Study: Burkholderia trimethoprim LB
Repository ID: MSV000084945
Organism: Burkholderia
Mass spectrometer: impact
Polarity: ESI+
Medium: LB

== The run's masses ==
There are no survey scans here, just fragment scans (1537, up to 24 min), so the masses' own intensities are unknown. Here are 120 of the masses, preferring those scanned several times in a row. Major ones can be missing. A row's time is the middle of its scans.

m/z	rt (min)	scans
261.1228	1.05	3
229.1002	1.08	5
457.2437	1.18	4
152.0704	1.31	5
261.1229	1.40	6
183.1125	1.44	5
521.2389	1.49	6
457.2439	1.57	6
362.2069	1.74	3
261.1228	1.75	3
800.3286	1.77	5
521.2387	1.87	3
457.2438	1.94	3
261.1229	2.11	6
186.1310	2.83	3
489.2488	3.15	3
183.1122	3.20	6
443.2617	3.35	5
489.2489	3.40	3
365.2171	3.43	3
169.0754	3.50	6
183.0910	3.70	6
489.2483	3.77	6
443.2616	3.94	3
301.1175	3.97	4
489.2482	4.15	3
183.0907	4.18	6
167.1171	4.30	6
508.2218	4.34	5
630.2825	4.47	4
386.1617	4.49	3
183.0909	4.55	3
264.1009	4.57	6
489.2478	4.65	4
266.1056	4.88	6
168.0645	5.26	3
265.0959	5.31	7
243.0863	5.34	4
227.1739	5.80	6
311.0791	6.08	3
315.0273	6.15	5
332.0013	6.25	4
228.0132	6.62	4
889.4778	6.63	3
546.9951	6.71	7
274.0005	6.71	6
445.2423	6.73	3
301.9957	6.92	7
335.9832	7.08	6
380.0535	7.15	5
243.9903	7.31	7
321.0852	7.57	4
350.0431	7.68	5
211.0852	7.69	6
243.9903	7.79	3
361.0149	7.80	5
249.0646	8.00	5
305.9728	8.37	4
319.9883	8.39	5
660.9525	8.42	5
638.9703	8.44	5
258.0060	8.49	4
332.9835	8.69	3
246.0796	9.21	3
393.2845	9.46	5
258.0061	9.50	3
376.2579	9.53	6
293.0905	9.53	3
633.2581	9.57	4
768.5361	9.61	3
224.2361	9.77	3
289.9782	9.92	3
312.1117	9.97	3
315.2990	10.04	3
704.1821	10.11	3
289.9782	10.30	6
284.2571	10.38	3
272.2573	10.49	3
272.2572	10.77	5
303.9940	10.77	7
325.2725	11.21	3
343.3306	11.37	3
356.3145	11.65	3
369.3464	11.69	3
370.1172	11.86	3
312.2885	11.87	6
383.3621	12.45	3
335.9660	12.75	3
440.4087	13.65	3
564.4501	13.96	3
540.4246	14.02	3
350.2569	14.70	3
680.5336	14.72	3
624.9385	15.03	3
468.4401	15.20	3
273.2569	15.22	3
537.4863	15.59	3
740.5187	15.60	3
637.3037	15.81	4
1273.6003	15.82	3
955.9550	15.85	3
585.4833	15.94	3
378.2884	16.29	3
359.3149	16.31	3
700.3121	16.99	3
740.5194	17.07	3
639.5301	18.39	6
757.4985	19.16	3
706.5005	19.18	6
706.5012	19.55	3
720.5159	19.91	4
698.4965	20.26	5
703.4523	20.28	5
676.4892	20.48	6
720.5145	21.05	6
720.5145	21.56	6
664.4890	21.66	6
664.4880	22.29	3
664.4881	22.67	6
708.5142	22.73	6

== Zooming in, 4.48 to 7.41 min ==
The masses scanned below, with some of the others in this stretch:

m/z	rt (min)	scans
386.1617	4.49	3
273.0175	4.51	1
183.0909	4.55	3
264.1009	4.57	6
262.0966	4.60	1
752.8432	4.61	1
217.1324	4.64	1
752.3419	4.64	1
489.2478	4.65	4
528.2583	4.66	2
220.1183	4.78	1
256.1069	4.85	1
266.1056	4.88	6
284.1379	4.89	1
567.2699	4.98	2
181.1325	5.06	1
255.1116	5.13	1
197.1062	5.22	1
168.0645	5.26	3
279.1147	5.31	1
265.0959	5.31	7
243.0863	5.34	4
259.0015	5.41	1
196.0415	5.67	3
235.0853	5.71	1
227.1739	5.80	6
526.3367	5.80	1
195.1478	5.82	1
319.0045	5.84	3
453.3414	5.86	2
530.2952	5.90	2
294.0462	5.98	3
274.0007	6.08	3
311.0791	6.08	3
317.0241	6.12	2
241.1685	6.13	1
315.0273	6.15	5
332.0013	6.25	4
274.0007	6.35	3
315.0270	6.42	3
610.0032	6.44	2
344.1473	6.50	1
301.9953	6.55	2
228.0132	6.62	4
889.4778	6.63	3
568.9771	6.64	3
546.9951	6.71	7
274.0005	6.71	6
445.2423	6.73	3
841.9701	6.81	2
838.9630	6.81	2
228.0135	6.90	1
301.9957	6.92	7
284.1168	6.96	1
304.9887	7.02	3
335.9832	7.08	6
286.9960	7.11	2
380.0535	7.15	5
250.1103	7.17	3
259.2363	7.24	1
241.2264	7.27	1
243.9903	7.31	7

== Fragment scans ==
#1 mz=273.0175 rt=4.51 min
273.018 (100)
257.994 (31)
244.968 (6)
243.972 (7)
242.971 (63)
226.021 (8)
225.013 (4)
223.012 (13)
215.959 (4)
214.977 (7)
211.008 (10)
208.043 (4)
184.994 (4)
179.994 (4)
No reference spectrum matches. Tentative formulas, best first: C11H11Cl2N2O2+, score 0.45; C9H9N2O6S+, score 0.10.

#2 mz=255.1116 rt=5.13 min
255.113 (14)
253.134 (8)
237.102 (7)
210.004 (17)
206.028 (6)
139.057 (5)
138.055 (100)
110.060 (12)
Ion C15H15N2O2+, likely [M+H]+ of C15H14N2O2; structure open. This scan alone may not settle the call.
Ranked candidates for C15H14N2O2 [M+H]+:
  O=C1NCCC=C1CC(=O)c1c[nH]c2ccccc12: 7%
  Cn1cc(O)c(=O)cc1Cn1cc2ccccc2c1 (in silico): 3%
  not listed: 90%
Fragment ions:
  110.060 C6H8NO+ (C9H7NO lost)
  138.055 C7H8NO2+ (C8H7N lost)
  237.102 C15H13N2O+ (H2O lost)
  255.113 C15H15N2O2+ precursor

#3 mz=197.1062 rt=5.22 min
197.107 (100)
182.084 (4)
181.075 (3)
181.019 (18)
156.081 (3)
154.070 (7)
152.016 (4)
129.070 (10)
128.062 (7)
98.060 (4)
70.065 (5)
Ion C13H13N2+, likely [M+H]+ of C13H12N2; structure open.

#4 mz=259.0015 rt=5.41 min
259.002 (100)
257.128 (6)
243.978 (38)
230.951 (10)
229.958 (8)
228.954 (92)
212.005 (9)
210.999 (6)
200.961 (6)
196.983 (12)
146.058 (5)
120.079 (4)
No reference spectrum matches. Tentative formulas, best first: C8H7N2O6S+, score 0.48.

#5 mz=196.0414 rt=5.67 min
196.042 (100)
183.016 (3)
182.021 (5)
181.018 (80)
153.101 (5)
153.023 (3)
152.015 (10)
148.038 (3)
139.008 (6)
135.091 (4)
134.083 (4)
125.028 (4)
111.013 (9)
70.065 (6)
Tentative composition C9H10NO2S+.
Fragment ions:
  111.013 C5H5NS+•
  148.038 C8H6NO2+ (CH4S lost)
  152.015 C7H6NOS+ (C2H4O lost)
  181.018 C8H7NO2S+•
  196.042 C9H10NO2S+ precursor

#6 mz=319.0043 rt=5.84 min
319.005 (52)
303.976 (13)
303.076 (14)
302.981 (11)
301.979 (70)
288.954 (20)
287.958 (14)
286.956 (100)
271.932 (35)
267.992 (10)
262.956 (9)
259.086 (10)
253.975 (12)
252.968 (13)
Likely inorganic or metal-containing ion.

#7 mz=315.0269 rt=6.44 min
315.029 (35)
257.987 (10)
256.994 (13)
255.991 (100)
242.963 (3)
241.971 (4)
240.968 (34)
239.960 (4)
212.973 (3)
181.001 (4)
[M+CH3CN+H]+ of C10H11NO2S3; a weak lead is 7-hydroxy-5,8-bis(methylsulanyl)-4H-1,4-benzothiazin-3-one, CSc1cc(O)c(SC)c2c1NC(=O)CS2 or something close to it. Another ion of the same compound would help confirm this.
Fragment ions:
  240.968 C9H7NOS3+•
  255.991 C10H10NOS3+ (C2H5NO lost)
  315.029 C12H15N2O2S3+ precursor

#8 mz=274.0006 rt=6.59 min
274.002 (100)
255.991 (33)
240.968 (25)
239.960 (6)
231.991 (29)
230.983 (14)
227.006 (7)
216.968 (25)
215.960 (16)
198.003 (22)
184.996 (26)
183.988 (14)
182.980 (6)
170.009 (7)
Level 2: 7-hydroxy-5,8-bis(methylsulanyl)-4H-1,4-benzothiazin-3-one | C10H11NO2S3 | [M+H]+ | CSc1cc(O)c(SC)c2c1NC(=O)CS2.
Fragment ions:
  170.009 C7H8NS2+ (C3H4O2S lost)
  182.980 C7H5NOS2+•
  183.988 C7H6NOS2+ (C3H6OS lost)
  184.996 C7H7NOS2+•
  198.003 C8H8NOS2+ (C2H4OS lost)
  215.960 C7H6NOS3+ (C3H6O lost)
  216.968 C7H7NOS3+•
  227.006 C9H9NO2S2+•
  230.983 C8H9NOS3+•
  231.991 C8H10NOS3+ (C2H2O lost)
  239.960 C9H6NOS3+
  240.968 C9H7NOS3+•
  255.991 C10H10NOS3+ (H2O lost)
  274.002 C10H12NO2S3+ precursor

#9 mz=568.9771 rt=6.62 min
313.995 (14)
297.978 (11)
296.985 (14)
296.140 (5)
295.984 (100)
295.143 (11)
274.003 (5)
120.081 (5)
Appears at about the same time as scan 8, and the two masses fit one molecule, C10H11NO2S3, as [M+H]+ there and [2M+Na]+ here. Going by this scan only: Likely inorganic or metal-containing ion.

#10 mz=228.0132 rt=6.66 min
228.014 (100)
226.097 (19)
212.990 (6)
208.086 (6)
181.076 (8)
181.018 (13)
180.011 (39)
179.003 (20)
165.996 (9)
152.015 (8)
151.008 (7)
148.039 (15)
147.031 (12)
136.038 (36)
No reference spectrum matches. Tentative formulas, best first: C9H10NO2S2+, score 0.76. The first would be C9H9NO2S2 as [M+H]+. Under C9H10NO2S2+: peaks explained: 180.011 C8H6NO2S+, 165.996 C7H4NO2S+, 152.015 C7H6NOS+, 148.039 C8H6NO2+, 136.038 C7H6NO2+. Precursor loses CH4S to 180.011.

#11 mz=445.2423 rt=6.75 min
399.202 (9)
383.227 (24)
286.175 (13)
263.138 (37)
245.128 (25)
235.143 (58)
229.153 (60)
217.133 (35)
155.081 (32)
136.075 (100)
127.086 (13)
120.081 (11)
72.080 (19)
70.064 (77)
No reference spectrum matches. Tentative formulas, best first: C23H33N4O5+, score 0.13. By mass alone: 120.081 C8H10N+, 72.080 C4H10N+, 70.064 C4H8N+. Possible markers: 70.064 (proline immonium).

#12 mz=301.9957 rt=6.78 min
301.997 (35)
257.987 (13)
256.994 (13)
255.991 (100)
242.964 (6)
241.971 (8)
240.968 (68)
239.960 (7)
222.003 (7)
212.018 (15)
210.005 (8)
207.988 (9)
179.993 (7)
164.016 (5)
Likely metal adduct ion.

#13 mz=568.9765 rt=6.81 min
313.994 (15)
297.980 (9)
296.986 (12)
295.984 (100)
This mass peaks at the same time as that of scan 8, and together they fit one molecule, C10H11NO2S3, as [M+H]+ there and [2M+Na]+ here. From this scan alone: Likely inorganic or metal-containing ion.

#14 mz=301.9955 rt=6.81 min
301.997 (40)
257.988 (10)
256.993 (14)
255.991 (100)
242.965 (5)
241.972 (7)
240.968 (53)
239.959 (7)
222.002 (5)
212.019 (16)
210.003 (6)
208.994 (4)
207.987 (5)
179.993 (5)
Likely metal adduct ion.

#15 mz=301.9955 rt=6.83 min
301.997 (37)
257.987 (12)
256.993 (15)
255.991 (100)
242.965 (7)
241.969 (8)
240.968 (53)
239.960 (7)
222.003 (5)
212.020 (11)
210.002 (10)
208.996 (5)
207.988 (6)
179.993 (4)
Likely metal adduct ion.

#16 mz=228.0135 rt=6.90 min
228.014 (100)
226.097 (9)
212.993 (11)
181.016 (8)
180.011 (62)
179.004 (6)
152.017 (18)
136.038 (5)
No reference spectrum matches. Tentative formulas, best first: C9H10NO2S2+, score 0.81. The first would be C9H9NO2S2 as [M+H]+. Under C9H10NO2S2+: peaks explained: 180.011 C8H6NO2S+, 152.017 C7H6NOS+, 136.038 C7H6NO2+. Precursor loses CH4S to 180.011.

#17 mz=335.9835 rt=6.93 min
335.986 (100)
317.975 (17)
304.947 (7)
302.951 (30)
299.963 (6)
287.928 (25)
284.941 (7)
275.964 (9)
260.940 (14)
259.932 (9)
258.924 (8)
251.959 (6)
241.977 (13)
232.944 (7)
Likely inorganic or metal-containing ion.

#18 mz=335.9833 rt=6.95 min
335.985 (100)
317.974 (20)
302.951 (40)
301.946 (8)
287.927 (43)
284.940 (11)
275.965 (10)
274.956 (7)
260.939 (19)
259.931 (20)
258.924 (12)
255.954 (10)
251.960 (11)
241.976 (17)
Likely inorganic or metal-containing ion.

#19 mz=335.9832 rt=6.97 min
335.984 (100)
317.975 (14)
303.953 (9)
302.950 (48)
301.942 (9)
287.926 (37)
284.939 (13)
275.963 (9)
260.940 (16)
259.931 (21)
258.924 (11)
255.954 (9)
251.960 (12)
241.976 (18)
Likely inorganic or metal-containing ion.

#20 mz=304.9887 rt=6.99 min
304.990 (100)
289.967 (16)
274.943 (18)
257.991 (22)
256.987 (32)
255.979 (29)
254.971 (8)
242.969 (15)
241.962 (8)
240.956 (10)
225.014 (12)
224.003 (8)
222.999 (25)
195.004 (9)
Likely inorganic or metal-containing ion.

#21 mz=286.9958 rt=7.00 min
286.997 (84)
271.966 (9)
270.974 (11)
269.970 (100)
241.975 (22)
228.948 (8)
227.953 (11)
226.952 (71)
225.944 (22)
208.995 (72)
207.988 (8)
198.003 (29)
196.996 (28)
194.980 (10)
Likely iron adduct ion: FeC8H11N2O6+.

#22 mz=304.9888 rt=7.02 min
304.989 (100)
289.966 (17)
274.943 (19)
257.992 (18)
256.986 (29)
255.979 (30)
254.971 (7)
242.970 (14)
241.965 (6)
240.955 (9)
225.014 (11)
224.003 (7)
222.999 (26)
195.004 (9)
Likely inorganic or metal-containing ion.

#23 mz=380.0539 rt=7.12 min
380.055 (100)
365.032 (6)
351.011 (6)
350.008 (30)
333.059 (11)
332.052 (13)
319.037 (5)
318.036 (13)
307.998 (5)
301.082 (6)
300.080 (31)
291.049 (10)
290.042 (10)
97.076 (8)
Likely iron adduct ion: FeC16H20O7+.

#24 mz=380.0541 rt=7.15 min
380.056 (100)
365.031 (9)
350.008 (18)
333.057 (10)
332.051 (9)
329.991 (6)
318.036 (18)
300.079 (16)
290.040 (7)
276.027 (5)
Likely iron adduct ion: FeC16H20O7+.

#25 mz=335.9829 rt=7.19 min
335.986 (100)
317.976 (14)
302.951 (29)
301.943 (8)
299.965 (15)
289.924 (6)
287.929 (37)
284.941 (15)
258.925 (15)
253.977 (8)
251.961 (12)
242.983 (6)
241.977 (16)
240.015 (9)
Likely inorganic or metal-containing ion.

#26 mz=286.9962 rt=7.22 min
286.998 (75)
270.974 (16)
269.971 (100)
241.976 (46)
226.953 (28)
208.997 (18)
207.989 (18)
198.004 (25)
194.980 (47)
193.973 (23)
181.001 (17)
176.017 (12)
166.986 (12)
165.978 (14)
Likely iron adduct ion: FeC8H11N2O6+.

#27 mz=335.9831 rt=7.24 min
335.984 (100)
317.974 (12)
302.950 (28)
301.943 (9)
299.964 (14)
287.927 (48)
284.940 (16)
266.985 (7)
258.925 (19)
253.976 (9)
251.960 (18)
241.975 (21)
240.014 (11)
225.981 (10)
Likely inorganic or metal-containing ion.

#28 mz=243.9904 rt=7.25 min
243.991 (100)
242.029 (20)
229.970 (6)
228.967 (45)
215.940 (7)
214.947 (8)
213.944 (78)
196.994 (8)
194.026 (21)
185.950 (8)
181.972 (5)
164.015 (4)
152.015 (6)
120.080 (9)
Ion C9H10NOS3+, likely [M+H]+ of C9H9NOS3; structure open. This scan alone may not settle the call.
Fragment ions:
  152.015 C7H6NOS+ (C2H4S2 lost)
  181.972 C7H4NOS2+ (C2H6S lost)
  185.950 C6H4NS3+ (C3H6O lost)
  213.944 C7H4NOS3+ (C2H6 lost)
  228.967 C8H7NOS3+•
  243.991 C9H10NOS3+ precursor

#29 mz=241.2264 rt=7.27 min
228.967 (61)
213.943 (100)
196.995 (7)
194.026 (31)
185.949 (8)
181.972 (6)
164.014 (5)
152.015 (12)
Tentative composition C14H29N2O+. This scan alone may not settle the call. Much of the strong signal is not assigned to this ion.

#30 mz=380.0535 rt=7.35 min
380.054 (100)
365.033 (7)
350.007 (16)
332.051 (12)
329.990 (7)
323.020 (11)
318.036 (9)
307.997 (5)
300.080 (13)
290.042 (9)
Likely iron adduct ion: FeC16H20O7+.

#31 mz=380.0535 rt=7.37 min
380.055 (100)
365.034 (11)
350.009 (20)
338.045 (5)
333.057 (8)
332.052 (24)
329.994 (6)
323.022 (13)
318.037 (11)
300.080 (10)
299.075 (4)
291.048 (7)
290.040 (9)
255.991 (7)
Likely iron adduct ion: FeC16H20O7+.

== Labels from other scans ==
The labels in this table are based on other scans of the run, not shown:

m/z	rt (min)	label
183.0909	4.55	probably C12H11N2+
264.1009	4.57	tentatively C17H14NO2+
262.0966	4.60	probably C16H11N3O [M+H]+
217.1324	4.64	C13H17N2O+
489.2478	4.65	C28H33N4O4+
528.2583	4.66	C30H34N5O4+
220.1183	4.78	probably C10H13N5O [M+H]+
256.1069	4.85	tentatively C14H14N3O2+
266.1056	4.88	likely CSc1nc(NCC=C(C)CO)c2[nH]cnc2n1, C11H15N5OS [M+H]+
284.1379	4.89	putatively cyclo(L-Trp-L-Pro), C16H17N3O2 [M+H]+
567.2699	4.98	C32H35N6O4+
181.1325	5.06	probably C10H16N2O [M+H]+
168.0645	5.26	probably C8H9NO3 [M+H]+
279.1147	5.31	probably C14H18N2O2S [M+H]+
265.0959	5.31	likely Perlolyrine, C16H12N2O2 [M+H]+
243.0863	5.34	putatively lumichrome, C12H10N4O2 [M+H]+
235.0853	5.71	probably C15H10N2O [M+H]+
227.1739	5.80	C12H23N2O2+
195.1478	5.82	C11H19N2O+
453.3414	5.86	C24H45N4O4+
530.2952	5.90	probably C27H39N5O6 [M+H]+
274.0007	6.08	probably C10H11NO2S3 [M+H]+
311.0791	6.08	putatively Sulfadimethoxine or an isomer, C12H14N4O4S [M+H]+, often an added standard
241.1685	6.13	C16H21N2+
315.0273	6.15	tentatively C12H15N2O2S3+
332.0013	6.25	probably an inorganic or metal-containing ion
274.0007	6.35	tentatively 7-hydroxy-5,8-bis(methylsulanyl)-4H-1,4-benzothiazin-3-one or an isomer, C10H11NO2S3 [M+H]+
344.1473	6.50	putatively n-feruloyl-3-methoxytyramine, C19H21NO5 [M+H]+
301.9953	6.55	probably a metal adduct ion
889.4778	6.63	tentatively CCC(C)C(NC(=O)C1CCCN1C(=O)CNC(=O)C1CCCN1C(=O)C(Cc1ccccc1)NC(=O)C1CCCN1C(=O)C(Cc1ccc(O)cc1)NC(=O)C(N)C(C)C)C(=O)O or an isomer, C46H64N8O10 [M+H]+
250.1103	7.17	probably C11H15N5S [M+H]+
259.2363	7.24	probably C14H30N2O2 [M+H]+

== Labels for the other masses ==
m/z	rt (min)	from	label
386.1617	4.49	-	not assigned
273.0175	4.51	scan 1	not assigned
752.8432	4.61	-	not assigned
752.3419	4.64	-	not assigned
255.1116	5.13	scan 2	probably C15H14N2O2 [M+H]+
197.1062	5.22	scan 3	probably C13H12N2 [M+H]+
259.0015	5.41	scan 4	not assigned
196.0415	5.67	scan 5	tentatively C9H10NO2S+
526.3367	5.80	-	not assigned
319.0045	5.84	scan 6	probably an inorganic or metal-containing ion
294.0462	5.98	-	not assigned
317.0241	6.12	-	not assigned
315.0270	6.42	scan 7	tentatively 7-hydroxy-5,8-bis(methylsulanyl)-4H-1,4-benzothiazin-3-one or an isomer, C10H11NO2S3 [M+CH3CN+H]+
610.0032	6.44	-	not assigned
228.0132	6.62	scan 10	not assigned
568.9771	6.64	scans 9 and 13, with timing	probably [2M+Na]+ of the molecule that gives 274.0005 (C10H11NO2S3)
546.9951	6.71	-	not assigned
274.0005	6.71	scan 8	putatively 7-hydroxy-5,8-bis(methylsulanyl)-4H-1,4-benzothiazin-3-one, C10H11NO2S3 [M+H]+
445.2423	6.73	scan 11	not assigned
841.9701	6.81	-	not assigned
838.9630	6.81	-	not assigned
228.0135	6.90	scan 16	not assigned
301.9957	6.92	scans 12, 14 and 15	probably a metal adduct ion
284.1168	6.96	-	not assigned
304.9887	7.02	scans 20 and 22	probably an inorganic or metal-containing ion
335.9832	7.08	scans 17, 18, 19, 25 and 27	probably an inorganic or metal-containing ion
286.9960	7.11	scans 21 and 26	probably an iron adduct ion
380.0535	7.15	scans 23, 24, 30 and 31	probably an iron adduct ion
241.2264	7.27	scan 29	tentatively C14H29N2O+ (the spectrum may be mixed)
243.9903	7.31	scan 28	probably C9H9NOS3 [M+H]+

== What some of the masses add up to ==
- At 6.71 min, 2 masses probably come from one molecule, putatively 7-hydroxy-5,8-bis(methylsulanyl)-4H-1,4-benzothiazin-3-one (C10H11NO2S3): 274.0005 [M+H]+ and 568.9771 [2M+Na]+.